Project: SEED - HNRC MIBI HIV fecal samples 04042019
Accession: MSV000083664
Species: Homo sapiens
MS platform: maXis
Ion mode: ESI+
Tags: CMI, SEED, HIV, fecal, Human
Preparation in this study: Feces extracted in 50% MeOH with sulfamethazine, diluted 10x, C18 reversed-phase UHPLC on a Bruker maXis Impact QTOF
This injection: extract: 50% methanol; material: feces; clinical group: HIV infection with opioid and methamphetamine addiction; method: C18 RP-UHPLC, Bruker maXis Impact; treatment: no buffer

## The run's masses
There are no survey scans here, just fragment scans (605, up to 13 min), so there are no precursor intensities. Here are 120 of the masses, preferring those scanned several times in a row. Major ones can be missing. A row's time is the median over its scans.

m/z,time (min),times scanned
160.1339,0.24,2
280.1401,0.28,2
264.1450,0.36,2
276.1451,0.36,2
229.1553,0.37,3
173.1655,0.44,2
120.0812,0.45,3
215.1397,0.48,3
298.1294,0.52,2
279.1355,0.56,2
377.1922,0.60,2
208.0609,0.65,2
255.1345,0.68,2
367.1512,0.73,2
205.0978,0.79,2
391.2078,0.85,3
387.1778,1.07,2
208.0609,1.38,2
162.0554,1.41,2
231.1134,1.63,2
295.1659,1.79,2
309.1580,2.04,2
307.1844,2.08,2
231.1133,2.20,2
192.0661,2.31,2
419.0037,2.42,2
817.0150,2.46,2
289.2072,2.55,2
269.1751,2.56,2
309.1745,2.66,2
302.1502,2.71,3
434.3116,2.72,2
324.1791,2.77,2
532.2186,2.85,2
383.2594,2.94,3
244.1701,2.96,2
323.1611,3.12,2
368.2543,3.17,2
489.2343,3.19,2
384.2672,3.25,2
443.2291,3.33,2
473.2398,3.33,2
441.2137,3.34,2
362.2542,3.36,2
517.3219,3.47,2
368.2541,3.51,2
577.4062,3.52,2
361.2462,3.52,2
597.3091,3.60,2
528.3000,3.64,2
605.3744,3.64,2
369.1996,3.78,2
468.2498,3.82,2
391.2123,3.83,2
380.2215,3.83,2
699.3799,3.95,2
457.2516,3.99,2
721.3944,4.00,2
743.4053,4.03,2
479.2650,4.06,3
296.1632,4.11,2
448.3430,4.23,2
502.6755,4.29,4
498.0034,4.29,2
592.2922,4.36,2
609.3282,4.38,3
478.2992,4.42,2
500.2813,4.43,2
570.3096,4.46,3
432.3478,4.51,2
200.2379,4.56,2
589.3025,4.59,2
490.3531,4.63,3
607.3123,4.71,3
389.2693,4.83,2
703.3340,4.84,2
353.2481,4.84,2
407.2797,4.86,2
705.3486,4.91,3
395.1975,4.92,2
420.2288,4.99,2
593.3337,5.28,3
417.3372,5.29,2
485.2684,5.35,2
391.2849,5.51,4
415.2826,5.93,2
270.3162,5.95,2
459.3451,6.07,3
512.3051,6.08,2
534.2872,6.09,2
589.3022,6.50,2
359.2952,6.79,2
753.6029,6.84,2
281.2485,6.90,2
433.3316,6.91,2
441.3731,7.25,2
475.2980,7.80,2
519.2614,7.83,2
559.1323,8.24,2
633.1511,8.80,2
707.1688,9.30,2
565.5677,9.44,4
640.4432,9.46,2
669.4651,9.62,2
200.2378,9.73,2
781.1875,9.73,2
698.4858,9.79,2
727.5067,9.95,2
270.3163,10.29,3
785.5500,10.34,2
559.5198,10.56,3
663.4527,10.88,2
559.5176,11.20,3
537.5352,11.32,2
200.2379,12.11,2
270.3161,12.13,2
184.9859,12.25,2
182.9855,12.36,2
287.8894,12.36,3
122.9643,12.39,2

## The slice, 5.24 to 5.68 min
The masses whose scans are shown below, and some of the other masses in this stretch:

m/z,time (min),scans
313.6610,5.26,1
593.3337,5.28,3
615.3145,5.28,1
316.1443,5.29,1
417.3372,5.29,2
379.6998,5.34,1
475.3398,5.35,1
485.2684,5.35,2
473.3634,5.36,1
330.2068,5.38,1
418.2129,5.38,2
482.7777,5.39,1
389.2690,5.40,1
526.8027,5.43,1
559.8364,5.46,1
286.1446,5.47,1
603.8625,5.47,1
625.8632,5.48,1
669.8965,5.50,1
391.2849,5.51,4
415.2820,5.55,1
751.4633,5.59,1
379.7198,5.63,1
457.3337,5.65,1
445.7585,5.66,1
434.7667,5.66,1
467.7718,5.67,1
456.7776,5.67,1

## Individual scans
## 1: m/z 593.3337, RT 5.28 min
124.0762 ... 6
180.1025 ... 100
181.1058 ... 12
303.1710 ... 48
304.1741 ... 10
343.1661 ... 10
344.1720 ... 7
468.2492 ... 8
Tentatively Urobilinogen, CCC1=C(C)C(Cc2[nH]c(Cc3[nH]c(CC4NC(=O)C(C)=C4CC)c(C)c3CCC(=O)O)c(CCC(=O)O)c2C)NC1=O (C33H44N4O6, [M+H]+). Estimated probability 0.65. Likely class: Tetrapyrroles and derivatives.
Ranked candidates for C33H44N4O6 [M+H]+:
  Urobilinogen, CCC1=C(C)C(Cc2[nH]c(Cc3[nH]c(CC4NC(=O)C(C)=C4CC)c(C)c3CCC(=O)O)c(CCC(=O)O)c2C)NC1=O (65%)
  CCC1=C(C)C(Cc2[nH]c(Cc3[nH]c(CC4NC(=O)C(CC)=C4C)c(C)c3CCC(=O)O)c(CCC(=O)O)c2C)NC1=O (6%)
  none of these (29%)
Fragment ions:
  124.0762 C7H10NO+
  180.1025 C10H14NO2+
  303.1710 C17H23N2O3+
  343.1661 C19H23N2O4+
  468.2492 C26H34N3O5+

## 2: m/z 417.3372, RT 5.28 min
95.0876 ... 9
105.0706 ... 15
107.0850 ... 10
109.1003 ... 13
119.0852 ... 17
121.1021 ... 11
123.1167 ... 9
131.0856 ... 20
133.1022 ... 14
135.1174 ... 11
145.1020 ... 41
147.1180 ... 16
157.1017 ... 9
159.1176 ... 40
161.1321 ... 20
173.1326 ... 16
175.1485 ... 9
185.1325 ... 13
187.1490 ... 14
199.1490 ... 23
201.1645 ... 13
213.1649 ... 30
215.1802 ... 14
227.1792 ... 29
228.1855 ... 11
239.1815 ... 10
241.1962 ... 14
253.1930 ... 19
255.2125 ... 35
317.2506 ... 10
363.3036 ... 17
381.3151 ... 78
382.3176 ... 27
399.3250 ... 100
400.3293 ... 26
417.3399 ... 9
C27H45O3+; most likely C27H48O5 as [M+H-2H2O]+. No structure assigned. Estimated probability 0.87. Likely class: Steroids and steroid derivatives.
Ranked candidates for C27H48O5 [M+H-2H2O]+:
  CC(CO)CC(O)CC(C)C1CCC2C3C(O)CC4CC(O)CCC4(C)C3CC(O)C12C (6%)
  Latimerol, CC(CCCC(CO)CO)C1CCC2C3C(O)CC4CC(O)CCC4(C)C3CC(O)C12C (5%)
  5beta-Bufol, CC(CCCC(C)(O)CO)C1CCC2C3C(O)CC4CC(O)CCC4(C)C3CC(O)C12C (4%)
  none of these (85%)
Fragment ions:
  105.0706 C8H9+
  107.0850 C8H11+
  119.0852 C9H11+
  121.1021 C9H13+
  123.1167 C9H15+
  131.0856 C10H11+
  133.1022 C10H13+
  135.1174 C10H15+
  145.1020 C11H13+
  147.1180 C11H15+
  157.1017 C12H13+
  159.1176 C12H15+
  161.1321 C12H17+
  173.1326 C13H17+
  175.1485 C13H19+
  185.1325 C14H17+
  187.1490 C14H19+
  199.1490 C15H19+
  201.1645 C15H21+
  213.1649 C16H21+
  215.1802 C16H23+
  227.1792 C17H23+
  241.1962 C18H25+
  255.2125 C19H27+
  363.3036 C27H39+ (3 H2O lost)
  381.3151 C27H41O+ (2 H2O lost)
  399.3250 C27H43O2+ (H2O lost)
  417.3399 C27H45O3+ precursor

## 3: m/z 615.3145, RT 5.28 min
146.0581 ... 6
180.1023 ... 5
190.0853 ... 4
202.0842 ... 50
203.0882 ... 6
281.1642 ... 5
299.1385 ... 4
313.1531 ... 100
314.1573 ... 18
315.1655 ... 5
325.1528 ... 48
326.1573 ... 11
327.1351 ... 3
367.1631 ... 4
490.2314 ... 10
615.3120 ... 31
Elutes with scan 1, and together they fit one molecule, C33H44N4O6, as [M+H]+ there and [M+Na]+ here. The ion is then C33H44N4NaO6+.
Ranked candidates for C33H44N4O6 [M+Na]+:
  Urobilinogen, CCC1=C(C)C(Cc2[nH]c(Cc3[nH]c(CC4NC(=O)C(C)=C4CC)c(C)c3CCC(=O)O)c(CCC(=O)O)c2C)NC1=O (56%)
  CCC1=C(C)C(Cc2[nH]c(Cc3[nH]c(CC4NC(=O)C(CC)=C4C)c(C)c3CCC(=O)O)c(CCC(=O)O)c2C)NC1=O (16%)
  none of these (28%)
Fragment ions:
  146.0581 C7H9NNaO+
  180.1023 C10H14NO2+
  202.0842 C10H13NNaO2+
  490.2314 C26H33N3NaO5+
  615.3120 C33H44N4NaO6+ precursor

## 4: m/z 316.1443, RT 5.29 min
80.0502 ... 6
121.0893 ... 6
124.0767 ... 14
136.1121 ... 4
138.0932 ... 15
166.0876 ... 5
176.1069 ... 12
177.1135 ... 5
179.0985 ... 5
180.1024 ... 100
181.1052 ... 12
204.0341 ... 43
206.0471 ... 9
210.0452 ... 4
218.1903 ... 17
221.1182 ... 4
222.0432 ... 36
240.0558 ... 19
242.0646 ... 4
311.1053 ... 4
Reads as calcium adduct ion (CaC13H26NO5+). Estimated probability 0.51.

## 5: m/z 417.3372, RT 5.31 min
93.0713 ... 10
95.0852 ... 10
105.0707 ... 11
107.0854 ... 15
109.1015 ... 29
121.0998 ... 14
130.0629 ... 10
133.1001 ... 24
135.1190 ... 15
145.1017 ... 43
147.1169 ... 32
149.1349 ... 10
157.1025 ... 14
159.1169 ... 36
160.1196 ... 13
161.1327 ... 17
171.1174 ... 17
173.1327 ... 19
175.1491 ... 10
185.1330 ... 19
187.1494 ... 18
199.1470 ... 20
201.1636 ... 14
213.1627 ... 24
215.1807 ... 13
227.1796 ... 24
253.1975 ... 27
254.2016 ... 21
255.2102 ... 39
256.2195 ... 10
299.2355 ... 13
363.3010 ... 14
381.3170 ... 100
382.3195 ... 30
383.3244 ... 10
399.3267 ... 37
C27H45O3+; most likely C27H48O5 as [M+H-2H2O]+. No structure assigned. Estimated probability 0.86. Likely class: Steroids and steroid derivatives.
Ranked candidates for C27H48O5 [M+H-2H2O]+:
  CC(CO)CC(O)CC(C)C1CCC2C3C(O)CC4CC(O)CCC4(C)C3CC(O)C12C (6%)
  Latimerol, CC(CCCC(CO)CO)C1CCC2C3C(O)CC4CC(O)CCC4(C)C3CC(O)C12C (5%)
  5beta-Bufol, CC(CCCC(C)(O)CO)C1CCC2C3C(O)CC4CC(O)CCC4(C)C3CC(O)C12C (4%)
  none of these (85%)
Fragment ions:
  95.0852 C7H11+
  105.0707 C8H9+
  107.0854 C8H11+
  109.1015 C8H13+
  145.1017 C11H13+
  147.1169 C11H15+
  157.1025 C12H13+
  159.1169 C12H15+
  161.1327 C12H17+
  171.1174 C13H15+
  173.1327 C13H17+
  175.1491 C13H19+
  185.1330 C14H17+
  187.1494 C14H19+
  201.1636 C15H21+
  215.1807 C16H23+
  227.1796 C17H23+
  255.2102 C19H27+
  256.2195 C19H28+•
  381.3170 C27H41O+ (2 H2O lost)
  399.3267 C27H43O2+ (H2O lost)

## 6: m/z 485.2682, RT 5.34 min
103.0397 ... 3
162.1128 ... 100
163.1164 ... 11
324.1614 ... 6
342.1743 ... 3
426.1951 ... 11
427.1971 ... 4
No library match. Formula candidates: C24H41N2O6S+, score 0.11. Losses from the precursor: C3H9N to 426.1951.

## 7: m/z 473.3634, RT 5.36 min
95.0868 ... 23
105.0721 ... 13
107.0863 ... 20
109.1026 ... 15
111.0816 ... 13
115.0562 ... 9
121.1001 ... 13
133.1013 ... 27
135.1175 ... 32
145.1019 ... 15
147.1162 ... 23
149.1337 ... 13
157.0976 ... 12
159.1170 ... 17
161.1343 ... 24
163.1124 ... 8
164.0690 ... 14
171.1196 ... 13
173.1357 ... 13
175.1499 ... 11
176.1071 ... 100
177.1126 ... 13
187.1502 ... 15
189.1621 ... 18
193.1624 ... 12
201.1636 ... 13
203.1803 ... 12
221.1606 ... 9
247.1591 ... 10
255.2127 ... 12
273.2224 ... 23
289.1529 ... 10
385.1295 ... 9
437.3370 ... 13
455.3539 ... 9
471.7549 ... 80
The ion is C30H49O4+.

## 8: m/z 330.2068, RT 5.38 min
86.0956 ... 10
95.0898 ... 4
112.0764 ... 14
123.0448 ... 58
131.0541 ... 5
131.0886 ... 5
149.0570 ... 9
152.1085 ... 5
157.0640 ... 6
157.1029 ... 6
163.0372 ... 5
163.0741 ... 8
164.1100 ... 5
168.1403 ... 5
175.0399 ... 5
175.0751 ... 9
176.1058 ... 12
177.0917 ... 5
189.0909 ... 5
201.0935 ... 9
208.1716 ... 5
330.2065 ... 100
Tentative composition C20H28NO3+. Estimated probability 0.76.
Fragment ions:
  112.0764 C6H10NO+
  123.0448 C7H7O2+
  175.0399 C10H7O3+
  175.0751 C11H11O2+
  177.0917 C11H13O2+
  189.0909 C12H13O2+
  330.2065 C20H28NO3+ precursor

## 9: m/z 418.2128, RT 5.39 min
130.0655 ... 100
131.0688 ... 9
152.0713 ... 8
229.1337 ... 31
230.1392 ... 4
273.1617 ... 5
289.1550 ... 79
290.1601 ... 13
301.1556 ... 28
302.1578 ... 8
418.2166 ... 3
C25H28N3O3+; most likely C25H27N3O3 as [M+H]+. No structure assigned. Estimated probability 0.88.
Fragment ions:
  130.0655 C9H8N+
  152.0713 C8H10NO2+
  229.1337 C14H17N2O+
  273.1617 C16H21N2O2+
  289.1550 C16H21N2O3+
  301.1556 C17H21N2O3+
  418.2166 C25H28N3O3+ precursor

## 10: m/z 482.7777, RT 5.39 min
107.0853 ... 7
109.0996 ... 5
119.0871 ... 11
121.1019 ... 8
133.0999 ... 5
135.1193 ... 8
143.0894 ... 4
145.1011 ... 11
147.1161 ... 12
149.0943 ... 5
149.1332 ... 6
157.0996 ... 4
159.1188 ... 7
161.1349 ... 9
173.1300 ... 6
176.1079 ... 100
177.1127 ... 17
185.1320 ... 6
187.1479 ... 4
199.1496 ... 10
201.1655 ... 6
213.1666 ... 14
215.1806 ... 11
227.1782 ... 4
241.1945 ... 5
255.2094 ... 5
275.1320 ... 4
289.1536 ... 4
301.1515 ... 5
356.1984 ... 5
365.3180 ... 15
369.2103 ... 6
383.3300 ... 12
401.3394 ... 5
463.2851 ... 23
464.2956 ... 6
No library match. No formula scored well. Fragments with one fitting formula: 149.1332 C11H17+, 145.1011 C11H13+, 121.1019 C9H13+, 107.0853 C8H11+.

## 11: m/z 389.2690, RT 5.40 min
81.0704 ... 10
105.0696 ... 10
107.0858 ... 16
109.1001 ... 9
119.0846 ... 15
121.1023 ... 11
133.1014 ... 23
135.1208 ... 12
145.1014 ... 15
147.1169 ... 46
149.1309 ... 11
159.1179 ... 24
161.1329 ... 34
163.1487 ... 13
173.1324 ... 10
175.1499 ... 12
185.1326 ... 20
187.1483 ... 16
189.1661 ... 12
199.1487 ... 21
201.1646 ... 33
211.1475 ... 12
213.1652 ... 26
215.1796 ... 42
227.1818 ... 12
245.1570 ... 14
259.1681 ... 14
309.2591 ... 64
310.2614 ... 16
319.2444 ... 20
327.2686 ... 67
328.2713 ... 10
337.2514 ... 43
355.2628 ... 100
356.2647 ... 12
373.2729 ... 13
The ion is C24H37O4+. Estimated probability 0.96. Likely class: Steroids and steroid derivatives.
Ranked candidates:
  3,12-Diketocholanic acid, CC(CCC(=O)O)C1CCC2C3CCC4CC(=O)CCC4(C)C3CC(=O)C12C as [M+H]+ (6%)
  3-alpha-7-beta-12-keto, CC(CCC(=O)O)C1CCC2C3C(O)CC4CC(O)CCC4(C)C3CC(=O)C12C as [M+H-H2O]+ (5%)
  none of these (89%)
Fragment ions:
  81.0704 C6H9+
  105.0696 C8H9+
  107.0858 C8H11+
  121.1023 C9H13+
  133.1014 C10H13+
  145.1014 C11H13+
  147.1169 C11H15+
  159.1179 C12H15+
  161.1329 C12H17+
  163.1487 C12H19+
  173.1324 C13H17+
  185.1326 C14H17+
  187.1483 C14H19+
  199.1487 C15H19+
  201.1646 C15H21+
  211.1475 C16H19+
  213.1652 C16H21+
  215.1796 C16H23+
  309.2591 C23H33+ (CH4O4 lost)
  327.2686 C23H35O+ (CH2O3 lost)

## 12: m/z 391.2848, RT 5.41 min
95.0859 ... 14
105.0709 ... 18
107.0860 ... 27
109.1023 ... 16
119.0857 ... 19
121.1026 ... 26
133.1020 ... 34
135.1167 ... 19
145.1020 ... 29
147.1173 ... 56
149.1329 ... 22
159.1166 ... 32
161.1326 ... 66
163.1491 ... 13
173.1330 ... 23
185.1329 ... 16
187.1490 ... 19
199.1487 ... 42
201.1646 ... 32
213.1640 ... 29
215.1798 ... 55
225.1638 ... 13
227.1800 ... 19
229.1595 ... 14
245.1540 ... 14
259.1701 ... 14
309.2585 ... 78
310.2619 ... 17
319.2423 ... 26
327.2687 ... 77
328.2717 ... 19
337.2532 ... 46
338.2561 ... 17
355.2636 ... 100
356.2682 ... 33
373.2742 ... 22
Level 2: 12-Ketolithocholic acid | C24H38O4 | [M+H]+ | CC(CCC(=O)O)C1CCC2C3CCC4CC(O)CCC4(C)C3CC(=O)C12C. Class: Lipids and lipid-like molecules / Steroids and steroid derivatives.
Fragment ions:
  95.0859 C7H11+
  105.0709 C8H9+
  107.0860 C8H11+
  109.1023 C8H13+
  119.0857 C9H11+
  133.1020 C10H13+
  135.1167 C10H15+
  145.1020 C11H13+
  147.1173 C11H15+
  149.1329 C11H17+
  159.1166 C12H15+
  161.1326 C12H17+
  163.1491 C12H19+
  173.1330 C13H17+
  185.1329 C14H17+
  187.1490 C14H19+
  199.1487 C15H19+
  201.1646 C15H21+
  213.1640 C16H21+
  215.1798 C16H23+
  227.1800 C17H23+
  229.1595 C16H21O+
  245.1540 C16H21O2+
  259.1701 C17H23O2+
  309.2585 C23H33+
  319.2423 C24H31+
  327.2687 C23H35O+ (CH2O2 + H2O lost)
  337.2532 C24H33O+ (3 H2O lost)
  355.2636 C24H35O2+ (2 H2O lost)
  373.2742 C24H37O3+ (H2O lost)

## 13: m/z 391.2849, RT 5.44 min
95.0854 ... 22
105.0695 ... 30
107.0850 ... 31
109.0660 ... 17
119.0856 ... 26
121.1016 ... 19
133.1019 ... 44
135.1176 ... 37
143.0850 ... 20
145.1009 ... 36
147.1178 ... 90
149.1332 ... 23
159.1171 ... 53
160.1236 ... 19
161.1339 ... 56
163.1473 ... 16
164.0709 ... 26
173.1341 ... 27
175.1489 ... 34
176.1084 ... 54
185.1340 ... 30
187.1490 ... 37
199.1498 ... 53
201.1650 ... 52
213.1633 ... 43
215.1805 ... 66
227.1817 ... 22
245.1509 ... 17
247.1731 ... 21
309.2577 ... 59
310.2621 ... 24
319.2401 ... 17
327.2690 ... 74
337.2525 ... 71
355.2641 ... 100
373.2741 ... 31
Putatively 12-Ketolithocholic acid (C24H38O4, [M+H]+): CC(CCC(=O)O)C1CCC2C3CCC4CC(O)CCC4(C)C3CC(=O)C12C. (Lipids and lipid-like molecules / Steroids and steroid derivatives).
Fragment ions:
  95.0854 C7H11+
  105.0695 C8H9+
  107.0850 C8H11+
  119.0856 C9H11+
  121.1016 C9H13+
  133.1019 C10H13+
  135.1176 C10H15+
  145.1009 C11H13+
  147.1178 C11H15+
  149.1332 C11H17+
  159.1171 C12H15+
  161.1339 C12H17+
  175.1489 C13H19+
  187.1490 C14H19+
  201.1650 C15H21+
  213.1633 C16H21+
  215.1805 C16H23+
  309.2577 C23H33+
  327.2690 C23H35O+ (CH2O2 + H2O lost)
  337.2525 C24H33O+ (3 H2O lost)
  355.2641 C24H35O2+ (2 H2O lost)
  373.2741 C24H37O3+ (H2O lost)

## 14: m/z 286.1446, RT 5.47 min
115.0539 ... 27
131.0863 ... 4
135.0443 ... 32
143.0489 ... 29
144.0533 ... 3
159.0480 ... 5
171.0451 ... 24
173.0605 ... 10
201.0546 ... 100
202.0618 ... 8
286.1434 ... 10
Piperine, C17H19NO3, [M+H]+, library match (level 2). SMILES O=C(C=CC=Cc1ccc2c(c1)OCO2)N1CCCCC1. Belongs to Alkaloids and derivatives.
Fragment ions:
  115.0539 C9H7+
  135.0443 C8H7O2+
  143.0489 C10H7O+
  171.0451 C11H7O2+
  173.0605 C11H9O2+
  201.0546 C12H9O3+ (C5H11N lost)
  286.1434 C17H20NO3+ precursor

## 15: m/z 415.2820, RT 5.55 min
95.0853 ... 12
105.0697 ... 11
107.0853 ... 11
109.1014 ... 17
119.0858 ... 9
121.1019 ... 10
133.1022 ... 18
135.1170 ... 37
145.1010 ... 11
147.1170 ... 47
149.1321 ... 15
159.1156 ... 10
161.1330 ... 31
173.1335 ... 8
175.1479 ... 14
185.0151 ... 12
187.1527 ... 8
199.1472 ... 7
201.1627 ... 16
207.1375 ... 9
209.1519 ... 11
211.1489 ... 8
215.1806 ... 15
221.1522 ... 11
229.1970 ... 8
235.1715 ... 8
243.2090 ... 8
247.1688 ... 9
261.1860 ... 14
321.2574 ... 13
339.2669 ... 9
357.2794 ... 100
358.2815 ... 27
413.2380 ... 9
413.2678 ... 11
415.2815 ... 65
ChenoDeoxyCholic acid, CC(CCC(=O)O)C1CCC2C3C(O)CC4CC(O)CCC4(C)C3CCC12C or a close isomer (C24H40O4, [M+Na]+). Estimated probability 0.92. Likely class: Steroids and steroid derivatives.
Fragment ions:
  95.0853 C7H11+
  105.0697 C8H9+
  107.0853 C8H11+
  109.1014 C8H13+
  119.0858 C9H11+
  121.1019 C9H13+
  133.1022 C10H13+
  135.1170 C10H15+
  145.1010 C11H13+
  147.1170 C11H15+
  149.1321 C11H17+
  161.1330 C12H17+
  173.1335 C13H17+
  175.1479 C13H19+
  207.1375 C13H19O2+
  209.1519 C11H22NaO2+
  211.1489 C16H19+
  215.1806 C16H23+
  221.1522 C12H22NaO2+
  261.1860 C17H25O2+
  339.2669 C22H36NaO+ (C2H4O3 lost)
  357.2794 C24H37O2+
  415.2815 C24H40NaO4+ precursor

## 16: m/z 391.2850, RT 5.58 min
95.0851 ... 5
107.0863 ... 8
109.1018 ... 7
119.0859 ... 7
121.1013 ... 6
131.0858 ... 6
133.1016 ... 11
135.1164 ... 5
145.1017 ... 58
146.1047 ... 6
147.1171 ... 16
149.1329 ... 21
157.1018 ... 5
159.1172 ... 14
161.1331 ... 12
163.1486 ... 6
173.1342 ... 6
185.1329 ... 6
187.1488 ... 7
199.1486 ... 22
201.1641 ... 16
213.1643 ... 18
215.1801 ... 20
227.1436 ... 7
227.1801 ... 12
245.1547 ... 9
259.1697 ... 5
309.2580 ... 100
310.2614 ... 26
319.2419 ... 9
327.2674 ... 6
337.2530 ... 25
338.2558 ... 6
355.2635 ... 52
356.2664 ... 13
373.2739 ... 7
[M+H]+, C24H38O4, C1C(=O)C2(C)C(C(C)CCC(=O)O)CCC2C2CCC3CC(O)CCC3(C)C12, 12-Ketolithocholic acid [level 2] Stereochemistry is not determined. Class: Steroids and steroid derivatives.
Fragment ions:
  95.0851 C7H11+
  107.0863 C8H11+
  109.1018 C8H13+
  119.0859 C9H11+
  121.1013 C9H13+
  131.0858 C10H11+
  133.1016 C10H13+
  135.1164 C10H15+
  145.1017 C11H13+
  147.1171 C11H15+
  149.1329 C11H17+
  157.1018 C12H13+
  159.1172 C12H15+
  161.1331 C12H17+
  163.1486 C12H19+
  185.1329 C14H17+
  187.1488 C14H19+
  199.1486 C15H19+
  201.1641 C15H21+
  213.1643 C16H21+
  215.1801 C16H23+
  227.1801 C17H23+
  245.1547 C16H21O2+
  259.1697 C17H23O2+
  309.2580 C23H33+
  319.2419 C24H31+
  327.2674 C23H35O+ (CH2O2 + H2O lost)
  337.2530 C24H33O+ (3 H2O lost)
  355.2635 C24H35O2+ (2 H2O lost)
  373.2739 C24H37O3+ (H2O lost)

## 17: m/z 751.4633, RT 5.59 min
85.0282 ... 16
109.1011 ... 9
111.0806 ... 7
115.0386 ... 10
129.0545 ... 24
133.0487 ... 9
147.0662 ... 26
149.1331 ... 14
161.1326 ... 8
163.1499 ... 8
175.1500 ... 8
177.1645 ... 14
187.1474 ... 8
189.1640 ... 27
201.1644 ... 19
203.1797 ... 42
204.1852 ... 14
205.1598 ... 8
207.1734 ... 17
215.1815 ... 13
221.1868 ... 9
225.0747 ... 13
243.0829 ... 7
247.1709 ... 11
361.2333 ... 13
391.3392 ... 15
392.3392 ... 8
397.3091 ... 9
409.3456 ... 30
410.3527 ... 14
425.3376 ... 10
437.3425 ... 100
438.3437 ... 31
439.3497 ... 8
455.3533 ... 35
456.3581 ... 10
Tentative: alpha-Hederin (C41H66O12, [M+H]+), CC1OC(OC2C(OC3CCC4(C)C(CCC5(C)C4CC=C4C6CC(C)(C)CCC6(C(=O)O)CCC45C)C3(C)CO)OCC(O)C2O)C(O)C(O)C1O, or a close isomer. Compound class: Lipids and lipid-like molecules > Prenol lipids.
Fragment ions:
  85.0282 C4H5O2+
  109.1011 C8H13+
  111.0806 C7H11O+
  115.0386 C5H7O3+
  129.0545 C6H9O3+
  147.0662 C6H11O4+
  149.1331 C11H17+
  177.1645 C13H21+
  189.1640 C14H21+
  201.1644 C15H21+
  203.1797 C15H23+
  247.1709 C16H23O2+
  409.3456 C29H45O+
  437.3425 C30H45O2+
  455.3533 C30H47O3+

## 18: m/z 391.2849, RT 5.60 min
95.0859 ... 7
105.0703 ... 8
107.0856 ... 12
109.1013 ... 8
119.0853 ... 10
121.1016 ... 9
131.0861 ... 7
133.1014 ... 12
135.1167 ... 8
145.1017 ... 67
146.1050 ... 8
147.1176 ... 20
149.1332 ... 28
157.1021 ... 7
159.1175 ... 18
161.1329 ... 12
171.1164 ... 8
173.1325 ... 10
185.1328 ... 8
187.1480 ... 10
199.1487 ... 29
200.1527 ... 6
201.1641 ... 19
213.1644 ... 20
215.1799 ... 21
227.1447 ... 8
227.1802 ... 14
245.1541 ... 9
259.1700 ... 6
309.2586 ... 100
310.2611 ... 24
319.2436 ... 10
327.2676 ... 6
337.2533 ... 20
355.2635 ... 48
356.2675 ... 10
C24H38O4, seen as [M+H]+. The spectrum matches 12-Ketolithocholic acid, CC(CCC(=O)O)C1CCC2C3CCC4CC(O)CCC4(C)C3CC(=O)C12C (MSI level 2). Compound class: Lipids and lipid-like molecules / Steroids and steroid derivatives.
Fragment ions:
  95.0859 C7H11+
  105.0703 C8H9+
  107.0856 C8H11+
  109.1013 C8H13+
  119.0853 C9H11+
  121.1016 C9H13+
  131.0861 C10H11+
  133.1014 C10H13+
  135.1167 C10H15+
  145.1017 C11H13+
  147.1176 C11H15+
  149.1332 C11H17+
  157.1021 C12H13+
  159.1175 C12H15+
  161.1329 C12H17+
  171.1164 C13H15+
  173.1325 C13H17+
  185.1328 C14H17+
  187.1480 C14H19+
  199.1487 C15H19+
  201.1641 C15H21+
  213.1644 C16H21+
  215.1799 C16H23+
  227.1802 C17H23+
  245.1541 C16H21O2+
  259.1700 C17H23O2+
  309.2586 C23H33+
  319.2436 C24H31+
  327.2676 C23H35O+ (CH2O2 + H2O lost)
  337.2533 C24H33O+ (3 H2O lost)
  355.2635 C24H35O2+ (2 H2O lost)

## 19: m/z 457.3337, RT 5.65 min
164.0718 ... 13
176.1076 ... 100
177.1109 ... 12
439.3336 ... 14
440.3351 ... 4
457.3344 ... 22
Tentative composition C29H45O4+. A better scan would help confirm this. Some main peaks are unassigned, so the spectrum may be mixed.

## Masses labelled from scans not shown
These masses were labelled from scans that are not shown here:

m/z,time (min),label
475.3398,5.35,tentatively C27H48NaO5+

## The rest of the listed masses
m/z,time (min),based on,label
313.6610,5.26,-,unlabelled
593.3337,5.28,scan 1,"tentatively Urobilinogen, C33H44N4O6 [M+H]+"
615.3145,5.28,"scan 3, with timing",probably [M+Na]+ of the molecule that gives 593.3337 (tentatively Urobilinogen)
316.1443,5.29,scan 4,probably a calcium adduct ion
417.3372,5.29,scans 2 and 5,probably C27H48O5 [M+H-2H2O]+
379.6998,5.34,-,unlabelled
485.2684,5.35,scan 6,unlabelled
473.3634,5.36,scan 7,probably C30H49O4+
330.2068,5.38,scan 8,tentatively C20H28NO3+
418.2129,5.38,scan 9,probably C25H27N3O3 [M+H]+
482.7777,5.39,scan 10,unlabelled
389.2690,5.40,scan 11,C24H37O4+
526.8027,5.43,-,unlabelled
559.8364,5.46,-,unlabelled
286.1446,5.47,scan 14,"putatively Piperine, C17H19NO3 [M+H]+"
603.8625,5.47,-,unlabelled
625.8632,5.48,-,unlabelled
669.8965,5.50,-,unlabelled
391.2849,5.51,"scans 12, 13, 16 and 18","putatively 12-Ketolithocholic acid, C24H38O4 [M+H]+"
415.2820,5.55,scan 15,"ChenoDeoxyCholic acid or an isomer, C24H40O4 [M+Na]+"
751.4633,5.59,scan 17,"tentatively alpha-Hederin or an isomer, C41H66O12 [M+H]+"
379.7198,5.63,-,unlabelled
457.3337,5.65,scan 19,tentatively C29H45O4+ (the spectrum may be mixed)
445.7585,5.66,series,"probably a PEG-type polymer or detergent, in a series 44.026 Da apart in neutral mass"
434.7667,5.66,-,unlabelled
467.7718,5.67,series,"probably a PEG-type polymer or detergent, in a series 44.026 Da apart in neutral mass"
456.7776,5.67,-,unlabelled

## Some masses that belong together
- At 5.28 min, 2 masses probably come from one molecule, tentatively Urobilinogen (C33H44N4O6): 593.3337 [M+H]+ and 615.3145 [M+Na]+.